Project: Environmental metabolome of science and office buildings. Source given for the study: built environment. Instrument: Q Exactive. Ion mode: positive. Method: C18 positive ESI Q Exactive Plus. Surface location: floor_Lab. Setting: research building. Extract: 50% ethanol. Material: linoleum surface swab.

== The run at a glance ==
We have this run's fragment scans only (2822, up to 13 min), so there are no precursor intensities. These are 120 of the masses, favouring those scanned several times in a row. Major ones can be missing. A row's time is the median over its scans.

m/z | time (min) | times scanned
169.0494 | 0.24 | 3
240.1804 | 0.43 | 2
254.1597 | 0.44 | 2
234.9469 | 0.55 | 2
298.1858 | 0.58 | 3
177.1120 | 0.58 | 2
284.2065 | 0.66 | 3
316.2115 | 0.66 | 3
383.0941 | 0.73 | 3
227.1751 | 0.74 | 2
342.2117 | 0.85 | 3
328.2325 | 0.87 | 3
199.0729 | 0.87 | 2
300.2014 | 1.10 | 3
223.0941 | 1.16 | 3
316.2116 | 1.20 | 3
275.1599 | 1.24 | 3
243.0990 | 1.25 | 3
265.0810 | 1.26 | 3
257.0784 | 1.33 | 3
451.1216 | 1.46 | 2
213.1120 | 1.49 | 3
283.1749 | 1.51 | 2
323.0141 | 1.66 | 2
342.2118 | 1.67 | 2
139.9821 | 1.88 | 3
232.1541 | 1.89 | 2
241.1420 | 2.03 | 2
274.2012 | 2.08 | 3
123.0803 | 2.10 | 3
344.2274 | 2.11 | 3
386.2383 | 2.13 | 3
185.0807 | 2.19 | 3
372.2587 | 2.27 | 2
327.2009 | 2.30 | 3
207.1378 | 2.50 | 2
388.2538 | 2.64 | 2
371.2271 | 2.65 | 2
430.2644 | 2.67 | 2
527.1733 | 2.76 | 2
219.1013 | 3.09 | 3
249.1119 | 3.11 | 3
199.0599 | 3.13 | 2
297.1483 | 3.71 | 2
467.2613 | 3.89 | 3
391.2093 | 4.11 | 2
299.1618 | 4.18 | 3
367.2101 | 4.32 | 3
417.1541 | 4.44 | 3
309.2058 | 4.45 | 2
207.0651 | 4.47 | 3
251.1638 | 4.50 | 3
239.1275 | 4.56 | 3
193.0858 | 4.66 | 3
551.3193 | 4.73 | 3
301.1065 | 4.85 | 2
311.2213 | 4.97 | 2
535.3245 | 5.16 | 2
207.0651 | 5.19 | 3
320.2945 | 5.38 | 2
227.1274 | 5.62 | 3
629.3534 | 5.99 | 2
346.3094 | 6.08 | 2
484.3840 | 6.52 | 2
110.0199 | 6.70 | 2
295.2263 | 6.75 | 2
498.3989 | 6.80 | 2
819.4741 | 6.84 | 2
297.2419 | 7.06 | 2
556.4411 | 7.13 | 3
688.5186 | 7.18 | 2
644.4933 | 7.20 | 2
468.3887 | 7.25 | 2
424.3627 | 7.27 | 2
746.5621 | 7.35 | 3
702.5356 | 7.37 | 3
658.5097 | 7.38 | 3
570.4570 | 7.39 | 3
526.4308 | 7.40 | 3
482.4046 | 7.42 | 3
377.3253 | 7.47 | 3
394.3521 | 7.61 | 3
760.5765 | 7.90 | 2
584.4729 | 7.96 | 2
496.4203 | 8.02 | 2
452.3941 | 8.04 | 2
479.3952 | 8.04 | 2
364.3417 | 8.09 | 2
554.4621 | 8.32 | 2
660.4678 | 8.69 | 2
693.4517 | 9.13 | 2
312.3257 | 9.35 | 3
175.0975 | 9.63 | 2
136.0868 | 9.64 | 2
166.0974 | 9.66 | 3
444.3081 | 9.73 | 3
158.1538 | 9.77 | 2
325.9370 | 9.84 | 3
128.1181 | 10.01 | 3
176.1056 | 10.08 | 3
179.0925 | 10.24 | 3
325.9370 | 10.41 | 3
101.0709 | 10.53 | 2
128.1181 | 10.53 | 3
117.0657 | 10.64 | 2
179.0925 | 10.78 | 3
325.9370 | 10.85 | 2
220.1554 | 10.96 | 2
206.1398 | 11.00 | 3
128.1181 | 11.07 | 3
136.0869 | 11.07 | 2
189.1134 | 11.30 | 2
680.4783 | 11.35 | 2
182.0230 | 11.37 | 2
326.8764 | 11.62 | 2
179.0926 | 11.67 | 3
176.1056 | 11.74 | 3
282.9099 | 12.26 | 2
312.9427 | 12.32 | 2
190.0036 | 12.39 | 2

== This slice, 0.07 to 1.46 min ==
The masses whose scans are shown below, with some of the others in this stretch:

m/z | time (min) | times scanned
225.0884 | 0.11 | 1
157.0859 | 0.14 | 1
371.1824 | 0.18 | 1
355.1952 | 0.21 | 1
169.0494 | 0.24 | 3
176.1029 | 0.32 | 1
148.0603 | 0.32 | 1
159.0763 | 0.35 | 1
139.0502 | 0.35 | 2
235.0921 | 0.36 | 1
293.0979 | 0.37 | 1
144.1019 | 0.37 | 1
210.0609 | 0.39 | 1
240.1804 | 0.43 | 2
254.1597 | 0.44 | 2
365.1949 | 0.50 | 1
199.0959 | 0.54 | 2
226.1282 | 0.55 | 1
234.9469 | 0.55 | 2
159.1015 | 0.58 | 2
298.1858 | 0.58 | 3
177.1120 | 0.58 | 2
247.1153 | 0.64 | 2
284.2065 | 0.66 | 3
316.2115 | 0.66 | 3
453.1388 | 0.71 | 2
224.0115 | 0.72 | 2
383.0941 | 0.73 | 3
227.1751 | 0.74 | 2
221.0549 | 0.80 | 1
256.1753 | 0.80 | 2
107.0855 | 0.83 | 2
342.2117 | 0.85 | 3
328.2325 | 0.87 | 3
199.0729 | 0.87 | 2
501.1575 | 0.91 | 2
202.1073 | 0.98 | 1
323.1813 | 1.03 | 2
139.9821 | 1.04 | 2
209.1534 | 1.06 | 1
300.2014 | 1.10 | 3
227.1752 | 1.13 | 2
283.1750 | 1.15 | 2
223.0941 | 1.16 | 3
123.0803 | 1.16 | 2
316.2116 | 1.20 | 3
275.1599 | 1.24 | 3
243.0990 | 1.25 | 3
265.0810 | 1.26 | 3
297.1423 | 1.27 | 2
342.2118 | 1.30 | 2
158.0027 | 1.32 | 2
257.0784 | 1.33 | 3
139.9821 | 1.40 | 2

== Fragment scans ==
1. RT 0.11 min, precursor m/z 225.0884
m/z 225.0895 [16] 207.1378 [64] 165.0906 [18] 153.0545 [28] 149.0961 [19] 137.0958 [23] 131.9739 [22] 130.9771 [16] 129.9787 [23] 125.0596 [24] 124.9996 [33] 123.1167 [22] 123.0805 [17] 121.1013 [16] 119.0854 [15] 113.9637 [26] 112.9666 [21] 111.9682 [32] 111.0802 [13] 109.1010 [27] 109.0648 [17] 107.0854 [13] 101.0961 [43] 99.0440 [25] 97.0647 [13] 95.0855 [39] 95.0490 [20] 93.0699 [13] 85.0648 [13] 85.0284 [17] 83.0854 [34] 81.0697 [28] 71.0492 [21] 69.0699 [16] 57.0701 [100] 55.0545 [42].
By mass alone: 153.0545 C8H9O3+, 149.0961 C10H13O+, 137.0958 C9H13O+, 125.0596 C7H9O2+, 123.0805 C8H11O+, 121.1013 C9H13+, 119.0854 C9H11+, 111.0802 C7H11O+, 109.0648 C7H9O+, 107.0854 C8H11+, 101.0961 C6H13O+, 99.0440 C5H7O2+, 97.0647 C6H9O+, 95.0855 C7H11+, 95.0490 C6H7O+, 93.0699 C7H9+, 85.0648 C5H9O+, 85.0284 C4H5O2+, 83.0854 C6H11+, 81.0697 C6H9+, 71.0492 C4H7O+, 69.0699 C5H9+, 57.0701 C4H9+, 55.0545 C4H7+.

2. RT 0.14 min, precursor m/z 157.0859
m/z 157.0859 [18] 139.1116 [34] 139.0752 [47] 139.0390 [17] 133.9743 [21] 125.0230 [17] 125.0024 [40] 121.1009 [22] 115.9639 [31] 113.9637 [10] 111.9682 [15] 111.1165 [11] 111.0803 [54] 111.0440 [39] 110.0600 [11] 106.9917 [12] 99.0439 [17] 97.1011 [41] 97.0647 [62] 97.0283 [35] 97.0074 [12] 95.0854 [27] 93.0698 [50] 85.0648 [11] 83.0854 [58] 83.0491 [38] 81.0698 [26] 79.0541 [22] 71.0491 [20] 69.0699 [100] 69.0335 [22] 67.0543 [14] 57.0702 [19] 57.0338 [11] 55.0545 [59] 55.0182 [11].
Ion formula C8H13O3+; adduct and structure open.
Peak assignments:
  55.0182 = C3H3O+
  55.0545 = C4H7+
  57.0338 = C3H5O+
  57.0702 = C4H9+
  67.0543 = C5H7+ (C3H6O3 lost)
  69.0335 = C4H5O+ (C4H8O2 lost)
  69.0699 = C5H9+ (C3H4O3 lost)
  71.0491 = C4H7O+ (C4H6O2 lost)
  79.0541 = C6H7+ (C2H6O3 lost)
  81.0698 = C6H9+ (C2H4O3 lost)
  83.0491 = C5H7O+ (C3H6O2 lost)
  83.0854 = C6H11+ (C2H2O3 lost)
  85.0648 = C5H9O+ (C3H4O2 lost)
  93.0698 = C7H9+ (CH2O2 + H2O lost)
  95.0854 = C7H11+ (CH2O3 lost)
  97.0283 = C5H5O2+ (C3H8O lost)
  97.0647 = C6H9O+ (C2H4O2 lost)
  99.0439 = C5H7O2+ (C3H6O lost)
  111.0440 = C6H7O2+ (C2H6O lost)
  111.0803 = C7H11O+ (CH2O2 lost)
  139.0752 = C8H11O2+ (H2O lost)
  157.0859 = C8H13O3+ (precursor)

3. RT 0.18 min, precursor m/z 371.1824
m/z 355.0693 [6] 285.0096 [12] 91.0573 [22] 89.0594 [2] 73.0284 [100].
By mass alone: 73.0284 C3H5O2+. Candidate ion formulas, none certain: C18H31N2O2S2+ 0.13.

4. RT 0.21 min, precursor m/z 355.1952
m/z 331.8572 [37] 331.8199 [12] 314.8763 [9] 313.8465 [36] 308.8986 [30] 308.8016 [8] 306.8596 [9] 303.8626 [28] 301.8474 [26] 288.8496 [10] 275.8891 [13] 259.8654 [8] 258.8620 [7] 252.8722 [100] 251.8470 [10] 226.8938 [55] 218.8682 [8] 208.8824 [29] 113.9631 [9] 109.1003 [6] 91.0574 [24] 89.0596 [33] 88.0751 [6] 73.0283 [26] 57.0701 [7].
By mass alone: 89.0596 C4H9O2+, 88.0751 C4H10NO+, 73.0283 C3H5O2+, 57.0701 C4H9+. Commonly read as 89.0596 (polyethylene glycol unit), though other structures fit.

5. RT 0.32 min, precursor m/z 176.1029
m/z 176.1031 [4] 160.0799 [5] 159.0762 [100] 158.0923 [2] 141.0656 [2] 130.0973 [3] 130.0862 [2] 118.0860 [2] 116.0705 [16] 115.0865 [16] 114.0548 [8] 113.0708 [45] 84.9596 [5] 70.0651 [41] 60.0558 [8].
[M+H]+ of Citrulline (C6H13N3O3); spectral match. NC(=O)NCCCC(N)C(=O)O Stereochemistry is not determined.
Peak assignments:
  70.0651 = C4H8N+
  113.0708 = C5H9N2O+ (CH5NO2 lost)
  114.0548 = C5H8NO2+ (CH6N2O lost)
  115.0865 = C5H11N2O+ (CH3NO2 lost)
  116.0705 = C5H10NO2+ (*CCCC(N)C(=O)O)
  130.0973 = C5H12N3O+ (CH2O2 lost)
  141.0656 = C6H9N2O2+ (H2O + NH3 lost)
  159.0762 = C6H11N2O3+ (NH3 lost)
  176.1031 = C6H14N3O3+ (precursor)

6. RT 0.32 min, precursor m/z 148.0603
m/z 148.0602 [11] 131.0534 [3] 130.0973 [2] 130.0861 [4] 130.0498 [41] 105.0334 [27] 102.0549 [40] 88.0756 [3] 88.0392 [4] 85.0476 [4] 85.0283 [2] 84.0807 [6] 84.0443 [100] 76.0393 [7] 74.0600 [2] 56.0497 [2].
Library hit: glutamic acid; C5H9NO4; [M+H]+; NC(CCC(=O)O)C(=O)O. Stereochemistry is not determined.
Peak assignments:
  56.0497 = C3H6N+ (C2H4O4 lost)
  84.0443 = C4H6NO+ (CH2O2 + H2O lost)
  85.0283 = C4H5O2+ (CH5NO2 lost)
  102.0549 = C4H8NO2+ (CH2O2 lost)
  130.0498 = C5H8NO3+ (H2O lost)
  148.0602 = C5H10NO4+ (precursor)

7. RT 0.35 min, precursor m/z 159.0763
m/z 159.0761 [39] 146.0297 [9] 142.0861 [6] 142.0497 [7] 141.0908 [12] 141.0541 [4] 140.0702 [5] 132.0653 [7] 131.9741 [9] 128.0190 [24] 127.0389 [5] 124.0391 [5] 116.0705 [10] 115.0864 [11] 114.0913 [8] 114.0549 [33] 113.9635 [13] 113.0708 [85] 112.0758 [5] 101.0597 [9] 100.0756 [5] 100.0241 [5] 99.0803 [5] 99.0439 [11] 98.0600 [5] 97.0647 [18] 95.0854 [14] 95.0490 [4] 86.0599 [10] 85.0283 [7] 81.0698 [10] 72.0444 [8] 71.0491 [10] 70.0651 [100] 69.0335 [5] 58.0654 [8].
Elutes with scan 5, and the two masses fit one molecule, C6H13N3O3, as [M+H]+ there and [M+H-NH3]+ here. The ion is then C6H11N2O3+.
Peak assignments:
  58.0654 = C3H8N+
  69.0335 = C4H5O+ (C2H6N2O2 lost)
  70.0651 = C4H8N+ (C2H3NO3 lost)
  71.0491 = C4H7O+ (C2H4N2O2 lost)
  72.0444 = C3H6NO+ (C3H5NO2 lost)
  85.0283 = C4H5O2+ (C2H6N2O lost)
  86.0599 = C4H8NO+ (C2H3NO2 lost)
  98.0600 = C5H8NO+ (CH3NO2 lost)
  99.0439 = C5H7O2+ (CH4N2O lost)
  100.0756 = C5H10NO+ (CHNO2 lost)
  101.0597 = C5H9O2+ (CH2N2O lost)
  113.0708 = C5H9N2O+ (CH2O2 lost)
  114.0549 = C5H8NO2+ (CH3NO lost)
  115.0864 = C5H11N2O+ (CO2 lost)
  116.0705 = C5H10NO2+ (HNCO lost)
  124.0391 = C6H6NO2+ (H2O + NH3 lost)
  132.0653 = C5H10NO3+ (HCN lost)
  142.0497 = C6H8NO3+ (NH3 lost)
  159.0761 = C6H11N2O3+ (precursor)

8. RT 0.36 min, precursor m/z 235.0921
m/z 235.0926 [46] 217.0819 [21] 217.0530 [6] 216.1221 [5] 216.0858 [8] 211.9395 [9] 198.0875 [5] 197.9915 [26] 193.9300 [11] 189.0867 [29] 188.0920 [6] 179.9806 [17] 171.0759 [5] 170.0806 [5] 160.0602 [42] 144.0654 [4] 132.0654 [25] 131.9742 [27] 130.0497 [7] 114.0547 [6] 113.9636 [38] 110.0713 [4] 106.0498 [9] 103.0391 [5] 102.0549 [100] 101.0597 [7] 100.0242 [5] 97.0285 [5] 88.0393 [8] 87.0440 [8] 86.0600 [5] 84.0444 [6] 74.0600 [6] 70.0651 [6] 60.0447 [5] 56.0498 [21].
C8H15N2O6+; most likely C8H14N2O6 as [M+H]+. No structure assigned.
Peak assignments:
  56.0498 = C3H6N+
  60.0447 = C2H6NO+
  70.0651 = C4H8N+
  74.0600 = C3H8NO+
  84.0444 = C4H6NO+
  86.0600 = C4H8NO+
  87.0440 = C4H7O2+
  88.0393 = C3H6NO2+
  97.0285 = C5H5O2+
  101.0597 = C5H9O2+
  102.0549 = C4H8NO2+
  103.0391 = C4H7O3+
  106.0498 = C3H8NO3+
  114.0547 = C5H8NO2+
  130.0497 = C5H8NO3+
  132.0654 = C5H10NO3+
  144.0654 = C6H10NO3+ (C2H5NO3 lost)
  160.0602 = C6H10NO4+ (C2H5NO2 lost)
  171.0759 = C7H11N2O3+ (CH2O2 + H2O lost)
  189.0867 = C7H13N2O4+ (CH2O2 lost)
  217.0819 = C8H13N2O5+ (H2O lost)
  235.0926 = C8H15N2O6+ (precursor)
Structure candidates for C8H14N2O6 [M+H]+, most likely first:
  0.35 Ethylenediaminetriacetic acid, O=C(O)CNCCN(CC(=O)O)CC(=O)O
  0.04 O=CC(O)N(CCNCC(=O)O)CC(=O)O
  0.61 not listed

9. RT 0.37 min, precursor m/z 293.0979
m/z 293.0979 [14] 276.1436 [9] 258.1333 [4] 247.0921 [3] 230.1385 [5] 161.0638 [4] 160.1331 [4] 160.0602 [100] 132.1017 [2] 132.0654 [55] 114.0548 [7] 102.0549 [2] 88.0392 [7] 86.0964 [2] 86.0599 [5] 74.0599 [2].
[M+H]+, C10H16N2O8, O=C(O)CN(CCN(CC(=O)O)CC(=O)O)CC(=O)O, EDTA [level 2].
Peak assignments:
  86.0599 = C4H8NO+
  88.0392 = C3H6NO2+
  102.0549 = C4H8NO2+
  114.0548 = C5H8NO2+
  132.0654 = C5H10NO3+
  132.1017 = C6H14NO2+
  160.0602 = C6H10NO4+ (*CCN(CC(=O)O)CC(=O)O)
  247.0921 = C9H15N2O6+ (CH2O2 lost)
  293.0979 = C10H17N2O8+ (precursor)

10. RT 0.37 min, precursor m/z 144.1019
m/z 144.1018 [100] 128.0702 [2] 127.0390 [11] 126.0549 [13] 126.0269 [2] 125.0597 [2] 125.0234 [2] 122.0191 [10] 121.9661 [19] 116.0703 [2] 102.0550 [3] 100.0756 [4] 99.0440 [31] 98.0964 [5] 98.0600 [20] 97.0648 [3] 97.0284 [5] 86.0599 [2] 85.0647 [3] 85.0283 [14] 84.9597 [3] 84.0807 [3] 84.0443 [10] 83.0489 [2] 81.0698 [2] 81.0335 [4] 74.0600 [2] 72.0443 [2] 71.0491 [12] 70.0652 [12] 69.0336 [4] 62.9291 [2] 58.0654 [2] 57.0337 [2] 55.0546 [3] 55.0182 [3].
Ion formula C7H14NO2+; adduct and structure open.
Peak assignments:
  55.0182 = C3H3O+ (C4H11NO lost)
  55.0546 = C4H7+ (C3H7NO2 lost)
  57.0337 = C3H5O+ (C4H9NO lost)
  58.0654 = C3H8N+ (C4H6O2 lost)
  69.0336 = C4H5O+ (C3H9NO lost)
  70.0652 = C4H8N+ (C3H6O2 lost)
  71.0491 = C4H7O+ (C3H7NO lost)
  72.0443 = C3H6NO+ (C4H8O lost)
  74.0600 = C3H8NO+ (C4H6O lost)
  81.0335 = C5H5O+
  81.0698 = C6H9+ (CH5NO2 lost)
  83.0489 = C5H7O+ (C2H7NO lost)
  84.0443 = C4H6NO+ (C3H8O lost)
  84.0807 = C5H10N+ (C2H4O2 lost)
  85.0283 = C4H5O2+ (C3H9N lost)
  85.0647 = C5H9O+ (C2H5NO lost)
  86.0599 = C4H8NO+ (C3H6O lost)
  97.0648 = C6H9O+ (CH5NO lost)
  98.0600 = C5H8NO+ (C2H6O lost)
  98.0964 = C6H12N+ (CH2O2 lost)
  99.0440 = C5H7O2+ (C2H7N lost)
  100.0756 = C5H10NO+ (C2H4O lost)
  102.0550 = C4H8NO2+ (C3H6 lost)
  116.0703 = C5H10NO2+ (C2H4 lost)
  128.0702 = C6H10NO2+ (CH4 lost)
  144.1018 = C7H14NO2+ (precursor)

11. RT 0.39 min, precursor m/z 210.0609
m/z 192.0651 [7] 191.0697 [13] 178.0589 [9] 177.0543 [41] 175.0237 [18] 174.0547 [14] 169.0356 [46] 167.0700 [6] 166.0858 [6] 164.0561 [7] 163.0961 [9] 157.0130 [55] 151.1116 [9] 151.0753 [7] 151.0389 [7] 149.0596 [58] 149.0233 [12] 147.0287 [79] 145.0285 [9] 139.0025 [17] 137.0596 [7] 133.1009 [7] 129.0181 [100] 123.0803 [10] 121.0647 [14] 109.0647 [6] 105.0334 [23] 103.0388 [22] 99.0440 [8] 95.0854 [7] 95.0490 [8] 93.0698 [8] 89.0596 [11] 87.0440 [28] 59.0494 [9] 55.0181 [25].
C6H12NO7+; most likely C6H8O7 as [M+NH4]+. No structure assigned.
Peak assignments:
  55.0181 = C3H3O+
  59.0494 = C3H7O+
  87.0440 = C4H7O2+
  89.0596 = C4H9O2+
  99.0440 = C5H7O2+
  103.0388 = C4H7O3+
  129.0181 = C5H5O4+
  147.0287 = C5H7O5+ (CH5NO2 lost)
  157.0130 = C6H5O5+ (2 H2O + NH3 lost)
  164.0561 = C5H10NO5+ (CH2O2 lost)
  175.0237 = C6H7O6+ (H2O + NH3 lost)
Structure candidates for C6H8O7 [M+NH4]+, most likely first:
  0.28 Citric acid, O=C(O)CC(O)(CC(=O)O)C(=O)O
  0.06 1-hydroxypropane-1,1,3-tricarboxylic acid, O=C(O)CCC(O)(C(=O)O)C(=O)O
  0.03 2-(dioxiran-3-ylmethyl)-2-hydroxybutanedioic acid, O=C(O)CC(O)(CC1OO1)C(=O)O
  0.63 not listed

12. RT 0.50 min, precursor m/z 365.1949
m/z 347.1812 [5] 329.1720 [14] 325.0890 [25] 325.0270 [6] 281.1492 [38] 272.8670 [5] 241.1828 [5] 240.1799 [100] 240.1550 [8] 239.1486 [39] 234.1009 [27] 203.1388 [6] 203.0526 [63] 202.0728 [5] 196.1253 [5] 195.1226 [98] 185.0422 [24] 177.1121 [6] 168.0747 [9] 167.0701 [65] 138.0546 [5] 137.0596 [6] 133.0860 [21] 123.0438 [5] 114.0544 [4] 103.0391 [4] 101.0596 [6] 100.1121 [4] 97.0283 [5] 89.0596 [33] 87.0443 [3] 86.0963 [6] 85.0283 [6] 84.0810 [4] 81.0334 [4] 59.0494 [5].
By mass alone: 138.0546 C7H8NO2+, 137.0596 C8H9O2+, 133.0860 C6H13O3+, 101.0596 C5H9O2+, 89.0596 C4H9O2+, 86.0963 C5H12N+, 85.0283 C4H5O2+, 59.0494 C3H7O+. Commonly read as 133.0860 (polyethylene glycol unit), 89.0596 (polyethylene glycol unit), though other structures fit.

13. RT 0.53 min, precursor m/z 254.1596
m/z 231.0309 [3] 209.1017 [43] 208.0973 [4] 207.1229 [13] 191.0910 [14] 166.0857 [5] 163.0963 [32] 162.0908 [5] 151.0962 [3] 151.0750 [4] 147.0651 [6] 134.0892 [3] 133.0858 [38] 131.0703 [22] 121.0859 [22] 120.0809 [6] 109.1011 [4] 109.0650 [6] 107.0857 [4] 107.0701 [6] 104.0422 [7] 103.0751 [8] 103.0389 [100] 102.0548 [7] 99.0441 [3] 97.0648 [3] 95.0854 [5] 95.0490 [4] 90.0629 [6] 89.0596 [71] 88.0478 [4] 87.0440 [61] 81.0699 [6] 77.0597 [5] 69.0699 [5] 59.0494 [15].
C10H24NO6+; most likely C10H20O6 as [M+NH4]+. No structure assigned.
Peak assignments:
  59.0494 = C3H7O+
  69.0699 = C5H9+
  77.0597 = C3H9O2+
  81.0699 = C6H9+
  87.0440 = C4H7O2+
  89.0596 = C4H9O2+
  95.0490 = C6H7O+
  95.0854 = C7H11+
  103.0389 = C4H7O3+
  103.0751 = C5H11O2+
  107.0701 = C4H11O3+
  109.0650 = C7H9O+
  121.0859 = C5H13O3+
  131.0703 = C6H11O3+
  133.0858 = C6H13O3+
  163.0963 = C7H15O4+ (C3H9NO2 lost)
  166.0857 = C9H12NO2+
  191.0910 = C8H15O5+
  207.1229 = C9H19O5+ (CH5NO lost)
  209.1017 = C8H17O6+ (C2H7N lost)

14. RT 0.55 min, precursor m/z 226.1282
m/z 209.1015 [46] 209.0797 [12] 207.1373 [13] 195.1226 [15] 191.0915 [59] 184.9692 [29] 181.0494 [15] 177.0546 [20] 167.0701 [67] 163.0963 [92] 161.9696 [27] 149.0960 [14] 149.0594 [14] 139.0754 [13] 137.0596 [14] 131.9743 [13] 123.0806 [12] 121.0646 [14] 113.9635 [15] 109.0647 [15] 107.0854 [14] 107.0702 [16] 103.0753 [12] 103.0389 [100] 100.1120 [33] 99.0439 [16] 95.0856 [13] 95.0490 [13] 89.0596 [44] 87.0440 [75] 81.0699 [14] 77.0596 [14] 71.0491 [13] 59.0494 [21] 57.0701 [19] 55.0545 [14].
Ion formula C8H20NO6+; adduct and structure open.
Peak assignments:
  55.0545 = C4H7+
  57.0701 = C4H9+
  59.0494 = C3H7O+
  71.0491 = C4H7O+
  77.0596 = C3H9O2+
  81.0699 = C6H9+
  87.0440 = C4H7O2+
  89.0596 = C4H9O2+
  95.0490 = C6H7O+
  95.0856 = C7H11+
  99.0439 = C5H7O2+
  103.0389 = C4H7O3+
  103.0753 = C5H11O2+
  107.0702 = C4H11O3+
  109.0647 = C7H9O+
  137.0596 = C8H9O2+
  163.0963 = C7H15O4+ (CH5NO2 lost)
  191.0915 = C8H15O5+ (H2O + NH3 lost)
  209.1015 = C8H17O6+ (NH3 lost)

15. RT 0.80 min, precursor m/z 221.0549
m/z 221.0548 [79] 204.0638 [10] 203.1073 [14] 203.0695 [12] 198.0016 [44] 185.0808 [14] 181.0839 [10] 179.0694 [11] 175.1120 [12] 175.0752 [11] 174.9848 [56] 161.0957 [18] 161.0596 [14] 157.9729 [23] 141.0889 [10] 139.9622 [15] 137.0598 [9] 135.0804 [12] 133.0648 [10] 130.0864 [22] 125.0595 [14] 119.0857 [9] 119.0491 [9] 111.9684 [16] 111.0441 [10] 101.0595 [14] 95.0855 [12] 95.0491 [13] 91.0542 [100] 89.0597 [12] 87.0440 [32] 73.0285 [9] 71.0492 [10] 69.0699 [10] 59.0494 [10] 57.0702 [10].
By mass alone: 137.0598 C8H9O2+, 125.0595 C7H9O2+, 111.0441 C6H7O2+, 101.0595 C5H9O2+, 95.0491 C6H7O+, 91.0542 C7H7+, 89.0597 C4H9O2+, 87.0440 C4H7O2+, 73.0285 C3H5O2+, 71.0492 C4H7O+, 69.0699 C5H9+, 59.0494 C3H7O+, 57.0702 C4H9+. Commonly read as 91.0542 (benzyl or tropylium), though other structures fit.

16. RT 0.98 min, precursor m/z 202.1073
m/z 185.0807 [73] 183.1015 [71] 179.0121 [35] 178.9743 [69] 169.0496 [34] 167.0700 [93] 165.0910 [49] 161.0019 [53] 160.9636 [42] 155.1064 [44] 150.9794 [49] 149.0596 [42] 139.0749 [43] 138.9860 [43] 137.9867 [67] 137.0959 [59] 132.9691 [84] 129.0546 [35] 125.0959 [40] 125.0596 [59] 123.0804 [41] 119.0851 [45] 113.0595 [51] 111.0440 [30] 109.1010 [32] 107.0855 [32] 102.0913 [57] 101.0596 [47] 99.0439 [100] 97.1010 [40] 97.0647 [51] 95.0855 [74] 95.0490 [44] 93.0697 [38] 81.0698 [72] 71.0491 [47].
Ion formula probably C9H16NO4+.
Peak assignments:
  71.0491 = C4H7O+
  81.0698 = C6H9+
  93.0697 = C7H9+
  95.0490 = C6H7O+
  95.0855 = C7H11+
  97.0647 = C6H9O+
  97.1010 = C7H13+
  99.0439 = C5H7O2+
  101.0596 = C5H9O2+
  102.0913 = C5H12NO+
  107.0855 = C8H11+ (CH5NO4 lost)
  109.1010 = C8H13+ (CH3NO4 lost)
  111.0440 = C6H7O2+ (C3H9NO2 lost)
  113.0595 = C6H9O2+ (C3H7NO2 lost)
  123.0804 = C8H11O+ (CH5NO3 lost)
  125.0596 = C7H9O2+ (C2H7NO2 lost)
  125.0959 = C8H13O+ (CH3NO3 lost)
  129.0546 = C6H9O3+ (C3H7NO lost)
  139.0749 = C8H11O2+ (CH5NO2 lost)
  149.0596 = C9H9O2+ (2 H2O + NH3 lost)
  167.0700 = C9H11O3+ (H2O + NH3 lost)
  185.0807 = C9H13O4+ (NH3 lost)

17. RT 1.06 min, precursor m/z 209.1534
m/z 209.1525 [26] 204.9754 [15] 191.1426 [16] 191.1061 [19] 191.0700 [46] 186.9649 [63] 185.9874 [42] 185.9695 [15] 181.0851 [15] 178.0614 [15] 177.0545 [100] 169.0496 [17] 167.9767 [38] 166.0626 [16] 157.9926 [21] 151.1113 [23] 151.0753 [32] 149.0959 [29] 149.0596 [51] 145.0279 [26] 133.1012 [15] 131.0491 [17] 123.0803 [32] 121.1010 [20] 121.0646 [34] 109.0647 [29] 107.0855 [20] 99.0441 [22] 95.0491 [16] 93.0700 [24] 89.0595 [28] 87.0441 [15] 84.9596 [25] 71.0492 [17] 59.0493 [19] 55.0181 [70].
C13H21O2+; most likely C13H20O2 as [M+H]+. No structure assigned.

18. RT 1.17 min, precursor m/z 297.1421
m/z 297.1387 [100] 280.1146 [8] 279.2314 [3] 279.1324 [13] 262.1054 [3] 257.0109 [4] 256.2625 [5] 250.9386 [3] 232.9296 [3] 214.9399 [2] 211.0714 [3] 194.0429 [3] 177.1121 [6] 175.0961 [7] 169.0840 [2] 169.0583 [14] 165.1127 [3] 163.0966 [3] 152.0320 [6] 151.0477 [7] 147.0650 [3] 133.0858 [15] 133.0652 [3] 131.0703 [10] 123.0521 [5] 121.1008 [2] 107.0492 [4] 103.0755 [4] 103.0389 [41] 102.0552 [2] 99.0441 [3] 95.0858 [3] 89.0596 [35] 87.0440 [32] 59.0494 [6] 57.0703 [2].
Mass differences fit NH3 to 280.1146, H2O to 279.1324. Candidate ion formulas, none certain: C12H22N2NaO5+ 0.65. Top candidate: [M+Na]+ of C12H22N2O5. Assuming C12H22N2NaO5+: assigned product ions: 280.1146 C12H19NNaO5+, 194.0429 C7H9NNaO4+, 177.1121 C8H17O4+, 175.0961 C8H15O4+, 169.0840 C7H14NaO3+, 169.0583 C5H10N2NaO3+, 165.1127 C7H17O4+, 163.0966 C7H15O4+, 152.0320 C5H7NNaO3+, 151.0477 C5H8N2NaO2+, 147.0650 C6H11O4+, 133.0858 C6H13O3+, 133.0652 C9H9O+, 131.0703 C6H11O3+, 123.0521 C4H8N2NaO+, 107.0492 C7H7O+, 103.0755 C5H11O2+, 103.0389 C4H7O3+, 99.0441 C5H7O2+, 95.0858 C7H11+, 89.0596 C4H9O2+, 87.0440 C4H7O2+, 59.0494 C3H7O+, 57.0703 C4H9+.

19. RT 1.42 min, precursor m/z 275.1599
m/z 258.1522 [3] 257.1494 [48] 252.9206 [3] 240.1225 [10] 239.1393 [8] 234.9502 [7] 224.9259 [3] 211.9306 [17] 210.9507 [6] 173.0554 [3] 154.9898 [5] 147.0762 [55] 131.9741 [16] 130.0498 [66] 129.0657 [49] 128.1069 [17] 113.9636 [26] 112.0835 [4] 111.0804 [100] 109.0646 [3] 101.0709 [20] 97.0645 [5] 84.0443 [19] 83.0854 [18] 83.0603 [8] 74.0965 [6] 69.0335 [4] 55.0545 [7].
C12H23N2O5+; most likely C12H22N2O5 as [M+H]+. No structure assigned. Class: Carboxylic acids and derivatives.
Peak assignments:
  55.0545 = C4H7+
  74.0965 = C4H12N+
  83.0603 = C4H7N2+
  83.0854 = C6H11+
  84.0443 = C4H6NO+
  97.0645 = C6H9O+
  101.0709 = C4H9N2O+
  111.0804 = C7H11O+
  128.1069 = C7H14NO+
  129.0657 = C5H9N2O2+
  130.0498 = C5H8NO3+
  147.0762 = C5H11N2O3+
  239.1393 = C12H19N2O3+ (2 H2O lost)
  240.1225 = C12H18NO4+ (H2O + NH3 lost)
  257.1494 = C12H21N2O4+ (H2O lost)
Structure candidates for C12H22N2O5 [M+H]+, most likely first:
  0.10 N(2)-(3-hydroxy-3-methylhexanoyl)-glutamine, CCCC(C)(O)CC(=O)NC(CCC(N)=O)C(=O)O
  0.03 5-amino-2-(3-hydroxyheptanoylamino)-5-oxopentanoic acid, CCCCC(O)CC(=O)NC(CCC(N)=O)C(=O)O (in silico)
  0.87 not listed

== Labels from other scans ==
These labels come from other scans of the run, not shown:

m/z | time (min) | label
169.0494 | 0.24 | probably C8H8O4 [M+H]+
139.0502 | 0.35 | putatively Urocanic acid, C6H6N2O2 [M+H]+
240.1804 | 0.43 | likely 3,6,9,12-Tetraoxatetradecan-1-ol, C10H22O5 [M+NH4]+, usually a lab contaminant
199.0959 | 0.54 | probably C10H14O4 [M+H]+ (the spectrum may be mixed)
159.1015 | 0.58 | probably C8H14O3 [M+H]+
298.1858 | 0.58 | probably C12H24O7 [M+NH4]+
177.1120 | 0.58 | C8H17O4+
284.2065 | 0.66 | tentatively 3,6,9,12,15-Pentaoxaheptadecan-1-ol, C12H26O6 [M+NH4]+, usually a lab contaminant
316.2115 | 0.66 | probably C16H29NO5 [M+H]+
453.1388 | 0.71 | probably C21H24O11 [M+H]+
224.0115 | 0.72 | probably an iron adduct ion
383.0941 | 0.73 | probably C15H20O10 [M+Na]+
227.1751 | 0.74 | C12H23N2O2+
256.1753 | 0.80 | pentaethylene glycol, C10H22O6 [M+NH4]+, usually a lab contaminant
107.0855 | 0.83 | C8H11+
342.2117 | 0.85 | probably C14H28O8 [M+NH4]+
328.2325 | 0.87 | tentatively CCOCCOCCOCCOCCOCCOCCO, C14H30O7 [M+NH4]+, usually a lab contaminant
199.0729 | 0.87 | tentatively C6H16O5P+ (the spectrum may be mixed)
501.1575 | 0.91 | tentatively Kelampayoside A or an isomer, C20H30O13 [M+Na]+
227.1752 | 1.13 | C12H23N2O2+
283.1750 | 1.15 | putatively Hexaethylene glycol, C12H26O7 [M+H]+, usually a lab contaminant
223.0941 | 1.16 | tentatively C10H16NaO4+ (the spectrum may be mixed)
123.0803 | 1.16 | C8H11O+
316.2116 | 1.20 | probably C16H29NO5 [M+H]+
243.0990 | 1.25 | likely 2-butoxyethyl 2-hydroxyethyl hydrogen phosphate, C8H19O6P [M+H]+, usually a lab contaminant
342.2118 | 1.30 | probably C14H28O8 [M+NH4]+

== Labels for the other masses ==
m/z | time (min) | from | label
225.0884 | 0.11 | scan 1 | unassigned
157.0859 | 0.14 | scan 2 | C8H13O3+
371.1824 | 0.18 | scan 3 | unassigned
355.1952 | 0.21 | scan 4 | unassigned
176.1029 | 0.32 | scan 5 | putatively Citrulline, C6H13N3O3 [M+H]+
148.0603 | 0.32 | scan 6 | putatively glutamic acid, C5H9NO4 [M+H]+
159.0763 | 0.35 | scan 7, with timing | probably [M+H-NH3]+ of the molecule that gives 176.1029 (putatively Citrulline)
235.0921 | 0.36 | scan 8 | probably C8H14N2O6 [M+H]+
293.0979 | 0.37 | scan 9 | putatively EDTA, C10H16N2O8 [M+H]+, usually a lab contaminant
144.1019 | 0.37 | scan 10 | C7H14NO2+
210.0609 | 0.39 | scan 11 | probably C6H8O7 [M+NH4]+
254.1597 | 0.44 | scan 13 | probably C10H20O6 [M+NH4]+
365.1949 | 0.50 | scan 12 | unassigned
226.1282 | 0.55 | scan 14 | C8H20NO6+
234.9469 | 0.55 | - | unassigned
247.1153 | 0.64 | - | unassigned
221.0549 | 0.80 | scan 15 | unassigned
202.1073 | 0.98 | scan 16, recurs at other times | tentatively C9H16NO4+ (perhaps background, or a peak's tail)
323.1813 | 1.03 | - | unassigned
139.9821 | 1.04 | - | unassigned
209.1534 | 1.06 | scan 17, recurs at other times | probably C13H20O2 [M+H]+ (perhaps background, or a peak's tail)
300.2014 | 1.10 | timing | probably [M+NH4]+ of the molecule that gives 283.1750 (putatively Hexaethylene glycol), usually a lab contaminant
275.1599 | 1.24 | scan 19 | probably C12H22N2O5 [M+H]+
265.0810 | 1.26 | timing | probably [M+Na]+ of the molecule that gives 243.0990 (C8H19O6P), usually a lab contaminant
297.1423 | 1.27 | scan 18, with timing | probably [M+Na]+ of the molecule that gives 275.1599 (C12H22N2O5)
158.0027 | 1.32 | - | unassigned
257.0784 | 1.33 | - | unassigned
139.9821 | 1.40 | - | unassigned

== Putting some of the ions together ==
- At 0.32 min, 2 masses probably come from one molecule, putatively Citrulline (C6H13N3O3): 176.1029 [M+H]+ and 159.0763 [M+H-NH3]+.
- At 1.15 min, 2 masses probably come from one molecule, putatively Hexaethylene glycol (C12H26O7), usually a lab contaminant: 283.1750 [M+H]+ and 300.2014 [M+NH4]+.
- At 1.24 min, 2 masses probably come from one molecule, C12H22N2O5: 275.1599 [M+H]+ and 297.1423 [M+Na]+.
- At 1.25 min, 2 masses probably come from one molecule, likely 2-butoxyethyl 2-hydroxyethyl hydrogen phosphate (C8H19O6P), usually a lab contaminant: 243.0990 [M+H]+ and 265.0810 [M+Na]+.